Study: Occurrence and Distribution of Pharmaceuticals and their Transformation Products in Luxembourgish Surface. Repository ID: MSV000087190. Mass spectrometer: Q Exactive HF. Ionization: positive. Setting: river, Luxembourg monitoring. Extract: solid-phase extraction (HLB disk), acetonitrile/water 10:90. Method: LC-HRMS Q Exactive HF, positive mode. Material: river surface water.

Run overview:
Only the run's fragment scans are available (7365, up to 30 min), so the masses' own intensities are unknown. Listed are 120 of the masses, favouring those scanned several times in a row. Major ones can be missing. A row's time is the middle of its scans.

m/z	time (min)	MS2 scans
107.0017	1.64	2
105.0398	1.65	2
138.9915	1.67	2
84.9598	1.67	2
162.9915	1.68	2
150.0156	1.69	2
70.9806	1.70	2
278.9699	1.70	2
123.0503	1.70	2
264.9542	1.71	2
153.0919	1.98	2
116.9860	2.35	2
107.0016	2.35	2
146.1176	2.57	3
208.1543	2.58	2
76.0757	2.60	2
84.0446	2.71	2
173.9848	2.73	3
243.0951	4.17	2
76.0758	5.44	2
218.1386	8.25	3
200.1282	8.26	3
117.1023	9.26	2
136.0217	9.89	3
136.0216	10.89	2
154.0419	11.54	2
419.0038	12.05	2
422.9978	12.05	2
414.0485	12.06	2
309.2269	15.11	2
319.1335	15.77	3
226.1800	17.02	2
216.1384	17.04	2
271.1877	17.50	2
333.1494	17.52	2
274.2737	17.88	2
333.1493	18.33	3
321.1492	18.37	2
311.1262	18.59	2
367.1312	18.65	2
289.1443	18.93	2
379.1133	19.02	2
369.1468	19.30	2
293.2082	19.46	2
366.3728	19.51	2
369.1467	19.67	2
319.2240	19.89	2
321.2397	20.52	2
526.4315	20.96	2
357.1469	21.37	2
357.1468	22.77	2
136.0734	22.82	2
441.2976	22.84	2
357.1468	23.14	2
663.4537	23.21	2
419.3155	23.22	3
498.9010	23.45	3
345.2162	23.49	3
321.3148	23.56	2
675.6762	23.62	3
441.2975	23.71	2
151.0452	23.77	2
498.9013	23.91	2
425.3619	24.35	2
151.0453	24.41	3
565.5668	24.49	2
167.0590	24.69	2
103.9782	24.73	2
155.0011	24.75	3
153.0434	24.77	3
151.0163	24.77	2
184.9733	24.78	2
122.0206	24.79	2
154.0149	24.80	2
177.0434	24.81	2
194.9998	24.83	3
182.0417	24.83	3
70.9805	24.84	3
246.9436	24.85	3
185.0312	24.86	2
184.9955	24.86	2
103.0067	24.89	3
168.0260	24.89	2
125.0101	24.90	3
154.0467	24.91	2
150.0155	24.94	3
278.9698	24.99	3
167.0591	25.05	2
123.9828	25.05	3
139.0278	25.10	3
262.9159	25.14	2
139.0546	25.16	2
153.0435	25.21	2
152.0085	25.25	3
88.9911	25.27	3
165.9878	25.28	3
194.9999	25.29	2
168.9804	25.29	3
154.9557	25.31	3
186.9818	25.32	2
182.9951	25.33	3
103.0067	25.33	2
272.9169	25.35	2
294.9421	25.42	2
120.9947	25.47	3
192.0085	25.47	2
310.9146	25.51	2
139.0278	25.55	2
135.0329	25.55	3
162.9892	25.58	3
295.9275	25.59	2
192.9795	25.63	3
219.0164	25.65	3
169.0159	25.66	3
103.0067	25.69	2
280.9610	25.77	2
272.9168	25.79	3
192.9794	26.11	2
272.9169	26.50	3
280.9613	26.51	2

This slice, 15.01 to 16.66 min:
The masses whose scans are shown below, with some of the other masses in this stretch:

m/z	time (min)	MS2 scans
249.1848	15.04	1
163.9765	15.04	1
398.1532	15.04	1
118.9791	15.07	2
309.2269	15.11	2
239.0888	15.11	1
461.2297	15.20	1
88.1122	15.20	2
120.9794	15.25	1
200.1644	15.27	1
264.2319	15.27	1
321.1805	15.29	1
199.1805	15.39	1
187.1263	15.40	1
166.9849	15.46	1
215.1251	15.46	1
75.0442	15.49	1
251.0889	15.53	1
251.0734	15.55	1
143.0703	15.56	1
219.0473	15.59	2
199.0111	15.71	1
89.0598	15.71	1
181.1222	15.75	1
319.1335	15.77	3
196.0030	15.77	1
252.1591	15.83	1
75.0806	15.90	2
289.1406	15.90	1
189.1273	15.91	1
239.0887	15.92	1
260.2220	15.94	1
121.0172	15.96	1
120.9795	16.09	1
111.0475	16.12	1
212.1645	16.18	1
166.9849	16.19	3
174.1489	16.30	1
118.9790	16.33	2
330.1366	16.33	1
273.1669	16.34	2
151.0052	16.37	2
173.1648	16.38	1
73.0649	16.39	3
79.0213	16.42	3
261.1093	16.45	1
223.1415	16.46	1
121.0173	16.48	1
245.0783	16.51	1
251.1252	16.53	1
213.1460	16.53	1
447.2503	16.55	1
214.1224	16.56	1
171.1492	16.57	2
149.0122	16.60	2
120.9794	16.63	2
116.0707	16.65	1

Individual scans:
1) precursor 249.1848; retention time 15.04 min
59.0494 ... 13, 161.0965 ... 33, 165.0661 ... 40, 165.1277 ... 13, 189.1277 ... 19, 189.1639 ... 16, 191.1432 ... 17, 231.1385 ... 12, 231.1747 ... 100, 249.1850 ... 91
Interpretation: Assigned ions: 231.1747 C16H23O+, 191.1432 C13H19O+, 189.1277 C13H17O+, 161.0965 C11H13O+. Ion C16H25O2+, likely [M+H]+ of C16H24O2; structure open. Estimated probability 0.78.

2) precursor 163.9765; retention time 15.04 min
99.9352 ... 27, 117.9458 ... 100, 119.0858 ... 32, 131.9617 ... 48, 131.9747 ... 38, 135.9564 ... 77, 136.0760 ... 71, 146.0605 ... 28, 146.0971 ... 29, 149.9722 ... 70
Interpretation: Reads as inorganic or metal-containing ion. Estimated probability 0.80.

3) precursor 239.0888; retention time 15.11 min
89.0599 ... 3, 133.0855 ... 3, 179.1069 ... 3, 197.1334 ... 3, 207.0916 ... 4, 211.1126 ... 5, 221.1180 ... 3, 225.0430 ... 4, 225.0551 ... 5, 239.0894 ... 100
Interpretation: Ion formula probably C10H16NaO5+. This ion alone may not settle the call.

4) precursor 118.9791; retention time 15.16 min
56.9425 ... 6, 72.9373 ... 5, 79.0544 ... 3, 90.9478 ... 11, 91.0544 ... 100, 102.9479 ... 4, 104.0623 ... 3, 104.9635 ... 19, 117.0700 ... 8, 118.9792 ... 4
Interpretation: Mass differences fit C2H4 to 90.9478.

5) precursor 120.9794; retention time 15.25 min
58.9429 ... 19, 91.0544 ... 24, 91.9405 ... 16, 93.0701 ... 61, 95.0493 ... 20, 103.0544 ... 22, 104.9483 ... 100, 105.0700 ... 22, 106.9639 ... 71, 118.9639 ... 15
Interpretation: Likely nickel adduct ion: NiC2H7O2+. Estimated probability 0.88.

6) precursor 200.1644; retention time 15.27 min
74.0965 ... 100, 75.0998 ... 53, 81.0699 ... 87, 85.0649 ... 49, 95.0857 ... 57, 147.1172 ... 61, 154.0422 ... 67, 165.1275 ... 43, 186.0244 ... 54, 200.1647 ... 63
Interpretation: Assigned product ions: 81.0699 C6H9+, 74.0965 C4H12N+. Ion C11H22NO2+, likely [M+H]+ of C11H21NO2; structure open. Estimated probability 0.77.

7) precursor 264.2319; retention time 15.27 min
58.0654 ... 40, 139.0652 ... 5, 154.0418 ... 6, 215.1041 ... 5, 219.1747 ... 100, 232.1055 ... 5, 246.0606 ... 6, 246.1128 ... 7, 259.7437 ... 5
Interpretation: Peaks explained: 219.1747 C15H23O+, 58.0654 C3H8N+. Ion C17H30NO+, likely [M+H]+ of C17H29NO; structure open. Estimated probability 0.85.
Structure candidates for C17H29NO [M+H]+, most likely first:
  CN(C)Cc1cc(C(C)(C)C)c(O)c(C(C)(C)C)c1: 0.49
  2,6-ditert-butyl-4-(ethylaminomethyl)phenol, CCNCc1cc(C(C)(C)C)c(O)c(C(C)(C)C)c1: 0.05
  2,4-ditert-butyl-6-[(dimethylamino)methyl]phenol, CN(C)Cc1cc(C(C)(C)C)cc(C(C)(C)C)c1O: 0.04
  not listed: 0.42

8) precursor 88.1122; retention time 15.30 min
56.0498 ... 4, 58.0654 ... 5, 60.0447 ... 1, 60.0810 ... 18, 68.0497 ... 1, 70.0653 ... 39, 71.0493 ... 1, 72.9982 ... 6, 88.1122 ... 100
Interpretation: Assigned product ions: 60.0810 C3H10N+, 58.0654 C3H8N+. Ion C5H14N+, likely [M+H]+ of C5H13N; structure open.

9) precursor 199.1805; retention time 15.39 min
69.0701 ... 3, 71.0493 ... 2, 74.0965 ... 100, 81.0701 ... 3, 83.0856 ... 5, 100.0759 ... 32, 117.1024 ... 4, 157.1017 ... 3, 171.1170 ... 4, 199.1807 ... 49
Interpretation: Fragments: 100.0759 C5H10NO+, 83.0856 C6H11+, 74.0965 C4H12N+. Tentatively 3-cyclohexyl-1,1-diethylurea, CCN(CC)C(=O)NC1CCCCC1 or a related isomer (C11H22N2O, [M+H]+). Estimated probability 0.50. Class: Organic carbonic acids and derivatives.
Structure candidates for C11H22N2O [M+H]+, most likely first:
  3-cyclohexyl-1,1-diethylurea, CCN(CC)C(=O)NC1CCCCC1: 0.28
  not listed: 0.72

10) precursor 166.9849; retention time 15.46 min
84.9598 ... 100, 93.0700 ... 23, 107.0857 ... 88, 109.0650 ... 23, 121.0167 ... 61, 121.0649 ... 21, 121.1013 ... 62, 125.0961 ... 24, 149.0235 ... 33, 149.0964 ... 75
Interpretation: Unknown.

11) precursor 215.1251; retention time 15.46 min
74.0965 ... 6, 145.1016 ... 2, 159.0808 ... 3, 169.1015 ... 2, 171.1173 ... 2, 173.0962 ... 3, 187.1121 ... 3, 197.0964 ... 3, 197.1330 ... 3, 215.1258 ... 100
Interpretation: Low-mass fragments fit 74.0965 C4H12N+.

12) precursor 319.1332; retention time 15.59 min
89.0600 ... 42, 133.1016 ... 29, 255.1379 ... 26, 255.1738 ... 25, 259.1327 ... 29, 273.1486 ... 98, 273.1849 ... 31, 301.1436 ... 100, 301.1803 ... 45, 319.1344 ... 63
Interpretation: Low-mass fragments fit 133.1016 C10H13+, 89.0600 C4H9O2+. Commonly read as 89.0600 (polyethylene glycol unit), though other structures fit.

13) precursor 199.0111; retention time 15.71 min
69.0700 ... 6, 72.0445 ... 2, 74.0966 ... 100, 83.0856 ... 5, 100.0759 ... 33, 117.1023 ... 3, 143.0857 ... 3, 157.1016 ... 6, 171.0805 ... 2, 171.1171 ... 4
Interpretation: Unassigned.

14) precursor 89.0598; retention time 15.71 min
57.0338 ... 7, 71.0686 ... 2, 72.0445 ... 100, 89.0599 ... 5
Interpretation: Ion formula probably C4H9O2+. May be an in-source fragment. Much of the strong signal is not assigned to this ion.

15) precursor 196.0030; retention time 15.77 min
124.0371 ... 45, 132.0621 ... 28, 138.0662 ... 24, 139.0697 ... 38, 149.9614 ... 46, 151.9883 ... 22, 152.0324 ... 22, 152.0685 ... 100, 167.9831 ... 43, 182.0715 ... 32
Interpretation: Mass differences fit C2H6O to 149.9614.

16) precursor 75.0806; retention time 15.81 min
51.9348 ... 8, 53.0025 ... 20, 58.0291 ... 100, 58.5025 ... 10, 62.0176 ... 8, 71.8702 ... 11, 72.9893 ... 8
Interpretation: Ion C4H11O+, likely [M+H]+ of C4H10O; structure open.

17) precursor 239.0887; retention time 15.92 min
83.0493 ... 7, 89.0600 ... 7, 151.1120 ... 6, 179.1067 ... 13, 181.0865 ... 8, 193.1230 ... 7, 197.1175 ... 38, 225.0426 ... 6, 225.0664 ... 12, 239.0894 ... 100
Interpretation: Ion formula probably C10H16NaO5+. This ion alone may not settle the call.

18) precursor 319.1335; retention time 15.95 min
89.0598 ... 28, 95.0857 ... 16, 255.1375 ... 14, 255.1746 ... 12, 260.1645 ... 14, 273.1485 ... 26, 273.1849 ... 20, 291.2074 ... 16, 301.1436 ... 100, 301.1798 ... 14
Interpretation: Low-mass fragments fit 95.0857 C7H11+, 89.0598 C4H9O2+. Commonly read as 89.0598 (polyethylene glycol unit), though other structures fit.

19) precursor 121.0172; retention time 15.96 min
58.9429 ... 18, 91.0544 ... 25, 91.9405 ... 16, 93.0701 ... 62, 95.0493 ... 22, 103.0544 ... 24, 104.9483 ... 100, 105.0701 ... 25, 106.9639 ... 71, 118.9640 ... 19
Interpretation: Reads as inorganic or metal-containing ion. A better scan would help confirm this. Estimated probability 0.78.

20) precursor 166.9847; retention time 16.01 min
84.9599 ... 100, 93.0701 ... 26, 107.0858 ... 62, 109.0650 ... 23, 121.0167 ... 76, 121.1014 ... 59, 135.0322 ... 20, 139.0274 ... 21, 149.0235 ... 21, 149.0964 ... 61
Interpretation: Unassigned.

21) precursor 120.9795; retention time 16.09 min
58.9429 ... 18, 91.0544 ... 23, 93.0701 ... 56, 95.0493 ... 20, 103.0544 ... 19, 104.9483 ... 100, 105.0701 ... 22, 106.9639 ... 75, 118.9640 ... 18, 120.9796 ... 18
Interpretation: Likely nickel adduct ion: NiC2H7O2+. Estimated probability 0.88.

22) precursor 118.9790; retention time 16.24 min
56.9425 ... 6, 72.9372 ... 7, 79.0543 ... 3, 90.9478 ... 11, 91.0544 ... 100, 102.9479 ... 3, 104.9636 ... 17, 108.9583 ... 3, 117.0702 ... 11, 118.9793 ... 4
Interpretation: Mass differences fit C2H4 to 90.9478.

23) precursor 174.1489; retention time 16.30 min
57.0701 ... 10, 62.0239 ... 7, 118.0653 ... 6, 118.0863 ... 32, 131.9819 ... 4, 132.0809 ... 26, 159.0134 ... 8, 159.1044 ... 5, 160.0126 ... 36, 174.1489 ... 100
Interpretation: Assigned ions: 118.0863 C5H12NO2+, 62.0239 CH4NO2+, 57.0701 C4H9+. Ion C9H20NO2+, likely [M+H]+ of C9H19NO2; structure open.

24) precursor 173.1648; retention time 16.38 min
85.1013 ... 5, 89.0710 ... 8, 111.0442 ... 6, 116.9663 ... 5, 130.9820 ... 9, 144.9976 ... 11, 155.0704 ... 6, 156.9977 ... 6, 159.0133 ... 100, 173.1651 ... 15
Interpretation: Fragments: 89.0710 C3H9N2O+, 85.1013 C6H13+. Ion formula probably C9H21N2O+. Much of the strong signal is not assigned to this ion.

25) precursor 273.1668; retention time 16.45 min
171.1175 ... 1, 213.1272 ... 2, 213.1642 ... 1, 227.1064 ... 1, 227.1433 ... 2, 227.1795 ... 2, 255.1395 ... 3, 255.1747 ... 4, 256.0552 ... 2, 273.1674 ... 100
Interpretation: Low-mass fragments fit 171.1175 C13H15+.

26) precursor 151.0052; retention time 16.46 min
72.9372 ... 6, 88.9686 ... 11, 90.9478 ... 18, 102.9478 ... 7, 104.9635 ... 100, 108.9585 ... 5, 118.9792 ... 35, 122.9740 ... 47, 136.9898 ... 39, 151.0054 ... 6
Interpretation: Reads as inorganic or metal-containing ion. Estimated probability 0.80.

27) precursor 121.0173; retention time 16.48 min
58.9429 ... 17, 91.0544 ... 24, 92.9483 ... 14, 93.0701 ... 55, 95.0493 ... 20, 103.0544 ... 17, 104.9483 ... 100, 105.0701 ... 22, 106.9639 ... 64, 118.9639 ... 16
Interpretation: Not annotated.

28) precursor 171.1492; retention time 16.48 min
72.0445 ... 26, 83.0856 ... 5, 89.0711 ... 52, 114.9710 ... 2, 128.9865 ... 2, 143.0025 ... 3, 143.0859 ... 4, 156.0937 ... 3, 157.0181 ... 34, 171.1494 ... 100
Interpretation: Assigned product ions: 89.0711 C3H9N2O+, 83.0856 C6H11+, 72.0445 C3H6NO+. [M+H]+ of C9H18N2O; best candidate, uncertain: 3-Cyclohexyl-1,1-dimethylurea, CN(C)C(=O)NC1CCCCC1. Estimated probability 0.52.
Structure candidates for C9H18N2O [M+H]+, most likely first:
  3-Cyclohexyl-1,1-dimethylurea, CN(C)C(=O)NC1CCCCC1: 0.52
  not listed: 0.48

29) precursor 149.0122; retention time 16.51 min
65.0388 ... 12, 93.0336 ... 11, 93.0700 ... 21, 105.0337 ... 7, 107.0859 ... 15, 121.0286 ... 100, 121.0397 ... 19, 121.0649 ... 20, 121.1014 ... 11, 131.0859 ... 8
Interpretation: Unknown.

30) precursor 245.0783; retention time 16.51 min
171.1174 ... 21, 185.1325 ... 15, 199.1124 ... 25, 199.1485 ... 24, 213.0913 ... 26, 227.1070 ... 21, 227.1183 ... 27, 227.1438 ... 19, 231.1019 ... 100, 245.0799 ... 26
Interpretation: Ion formula C12H14NaO4+; adduct and structure open. This ion alone may not settle the call.

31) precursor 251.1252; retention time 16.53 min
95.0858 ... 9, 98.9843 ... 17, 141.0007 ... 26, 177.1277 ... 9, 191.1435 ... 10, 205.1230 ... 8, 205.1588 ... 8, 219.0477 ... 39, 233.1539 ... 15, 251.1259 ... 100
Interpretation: Ion formula C12H20NaO4+; adduct and structure open. This ion alone may not settle the call.

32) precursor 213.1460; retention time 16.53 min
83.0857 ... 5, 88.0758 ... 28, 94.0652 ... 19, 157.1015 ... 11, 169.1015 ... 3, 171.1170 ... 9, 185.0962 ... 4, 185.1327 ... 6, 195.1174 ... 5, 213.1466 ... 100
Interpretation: Ion formula probably C10H22NaO3+. This ion alone may not settle the call.

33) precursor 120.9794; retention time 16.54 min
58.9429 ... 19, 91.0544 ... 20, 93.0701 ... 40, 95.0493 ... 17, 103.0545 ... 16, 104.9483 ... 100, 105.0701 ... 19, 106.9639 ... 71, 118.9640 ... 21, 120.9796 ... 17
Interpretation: Likely nickel adduct ion: NiC2H7O2+. Estimated probability 0.88.

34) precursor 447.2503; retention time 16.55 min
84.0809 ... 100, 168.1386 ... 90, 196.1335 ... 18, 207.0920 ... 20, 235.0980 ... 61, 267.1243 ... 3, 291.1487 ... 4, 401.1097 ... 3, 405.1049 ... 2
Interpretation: Assigned ions: 235.0980 C14H11N4+, 168.1386 C10H18NO+, 84.0809 C5H10N+. Likely CCCCC(=O)NC1(C(=O)NCc2ccc(-c3ccccc3-c3nn[nH]n3)cc2)CCCC1 (C25H30N6O2, [M+H]+). Estimated probability 0.76. Class: Benzene and substituted derivatives.
Structure candidates for C25H30N6O2 [M+H]+, most likely first:
  CCCCC(=O)NC1(C(=O)NCc2ccc(-c3ccccc3-c3nn[nH]n3)cc2)CCCC1: 0.76
  not listed: 0.24

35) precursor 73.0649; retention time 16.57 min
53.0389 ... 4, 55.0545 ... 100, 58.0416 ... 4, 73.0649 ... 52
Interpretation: Ion C4H9O+, likely [M+H]+ of C4H8O; structure open. Estimated probability 0.95. Class: Organooxygen compounds.
Structure candidates for C4H8O [M+H]+, most likely first:
  Butanone, CCC(C)=O: 0.47
  2-methylpropanal, CC(C)C=O: 0.11
  not listed: 0.42

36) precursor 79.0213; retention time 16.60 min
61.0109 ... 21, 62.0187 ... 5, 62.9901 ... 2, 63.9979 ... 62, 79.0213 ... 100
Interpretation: Dimethyl sulfoxide, C[S+](C)[O-]; C2H6OS, [M+H]+. No standard was run. Estimated probability 0.90.
Structure candidates for C2H6OS [M+H]+, most likely first:
  Dimethyl sulfoxide, C[S+](C)[O-]: 0.90
  not listed: 0.10

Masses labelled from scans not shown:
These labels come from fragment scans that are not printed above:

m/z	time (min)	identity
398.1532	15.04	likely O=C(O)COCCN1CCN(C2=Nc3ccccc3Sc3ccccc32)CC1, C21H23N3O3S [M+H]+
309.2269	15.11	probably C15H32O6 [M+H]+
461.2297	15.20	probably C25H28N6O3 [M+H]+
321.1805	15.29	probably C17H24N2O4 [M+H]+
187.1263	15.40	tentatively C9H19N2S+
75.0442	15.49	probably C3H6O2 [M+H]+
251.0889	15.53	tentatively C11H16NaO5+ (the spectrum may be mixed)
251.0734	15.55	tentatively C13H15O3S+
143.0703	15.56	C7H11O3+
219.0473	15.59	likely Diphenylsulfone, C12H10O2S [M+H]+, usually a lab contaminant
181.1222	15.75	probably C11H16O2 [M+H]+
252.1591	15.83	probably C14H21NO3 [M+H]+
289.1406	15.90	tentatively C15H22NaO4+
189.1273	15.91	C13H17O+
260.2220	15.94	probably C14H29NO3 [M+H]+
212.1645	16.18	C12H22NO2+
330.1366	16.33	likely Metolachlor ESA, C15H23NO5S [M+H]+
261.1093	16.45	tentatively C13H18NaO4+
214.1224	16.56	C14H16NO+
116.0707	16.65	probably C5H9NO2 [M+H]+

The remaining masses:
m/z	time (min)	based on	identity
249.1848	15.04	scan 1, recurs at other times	probably C16H24O2 [M+H]+ (perhaps background, or a peak's tail)
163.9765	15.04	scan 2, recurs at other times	probably an inorganic or metal-containing ion (perhaps background, or a peak's tail)
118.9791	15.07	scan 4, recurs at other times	unassigned (perhaps background, or a peak's tail)
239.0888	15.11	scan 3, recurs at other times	tentatively C10H16NaO5+ (perhaps background, or a peak's tail)
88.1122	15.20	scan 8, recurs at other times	probably C5H13N [M+H]+ (perhaps background, or a peak's tail)
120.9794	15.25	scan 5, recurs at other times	probably a nickel adduct ion (perhaps background, or a peak's tail)
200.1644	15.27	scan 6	probably C11H21NO2 [M+H]+
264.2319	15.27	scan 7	probably C17H29NO [M+H]+
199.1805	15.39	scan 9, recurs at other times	tentatively 3-cyclohexyl-1,1-diethylurea or an isomer, C11H22N2O [M+H]+ (perhaps background, or a peak's tail)
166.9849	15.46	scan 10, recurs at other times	unassigned (perhaps background, or a peak's tail)
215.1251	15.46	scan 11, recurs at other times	unassigned (perhaps background, or a peak's tail)
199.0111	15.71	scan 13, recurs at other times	unassigned (perhaps background, or a peak's tail)
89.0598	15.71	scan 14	tentatively C4H9O2+ (the spectrum may be mixed)
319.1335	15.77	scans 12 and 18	unassigned
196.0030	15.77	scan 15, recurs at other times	unassigned (perhaps background, or a peak's tail)
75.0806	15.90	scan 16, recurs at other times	probably C4H10O [M+H]+ (perhaps background, or a peak's tail)
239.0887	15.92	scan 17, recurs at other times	tentatively C10H16NaO5+ (perhaps background, or a peak's tail)
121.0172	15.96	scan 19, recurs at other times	probably an inorganic or metal-containing ion (perhaps background, or a peak's tail)
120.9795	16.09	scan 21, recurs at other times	probably a nickel adduct ion (perhaps background, or a peak's tail)
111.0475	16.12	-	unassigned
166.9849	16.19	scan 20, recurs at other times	unassigned (perhaps background, or a peak's tail)
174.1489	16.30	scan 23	probably C9H19NO2 [M+H]+
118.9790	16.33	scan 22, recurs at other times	unassigned (perhaps background, or a peak's tail)
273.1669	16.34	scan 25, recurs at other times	unassigned (perhaps background, or a peak's tail)
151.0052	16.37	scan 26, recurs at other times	probably an inorganic or metal-containing ion (perhaps background, or a peak's tail)
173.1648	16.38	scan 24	tentatively C9H21N2O+ (the spectrum may be mixed)
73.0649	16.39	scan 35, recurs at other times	probably C4H8O [M+H]+ (perhaps background, or a peak's tail)
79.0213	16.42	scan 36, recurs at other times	Dimethyl sulfoxide, C2H6OS [M+H]+, usually a lab contaminant (perhaps background, or a peak's tail)
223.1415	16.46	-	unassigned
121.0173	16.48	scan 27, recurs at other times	unassigned (perhaps background, or a peak's tail)
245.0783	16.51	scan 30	probably C12H14NaO4+
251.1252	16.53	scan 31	probably C12H20NaO4+
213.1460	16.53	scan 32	tentatively C10H22NaO3+
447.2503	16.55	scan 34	likely CCCCC(=O)NC1(C(=O)NCc2ccc(-c3ccccc3-c3nn[nH]n3)cc2)CCCC1, C25H30N6O2 [M+H]+
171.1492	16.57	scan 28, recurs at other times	tentatively 3-Cyclohexyl-1,1-dimethylurea, C9H18N2O [M+H]+ (perhaps background, or a peak's tail)
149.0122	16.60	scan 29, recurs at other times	unassigned (perhaps background, or a peak's tail)
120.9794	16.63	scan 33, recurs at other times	probably a nickel adduct ion (perhaps background, or a peak's tail)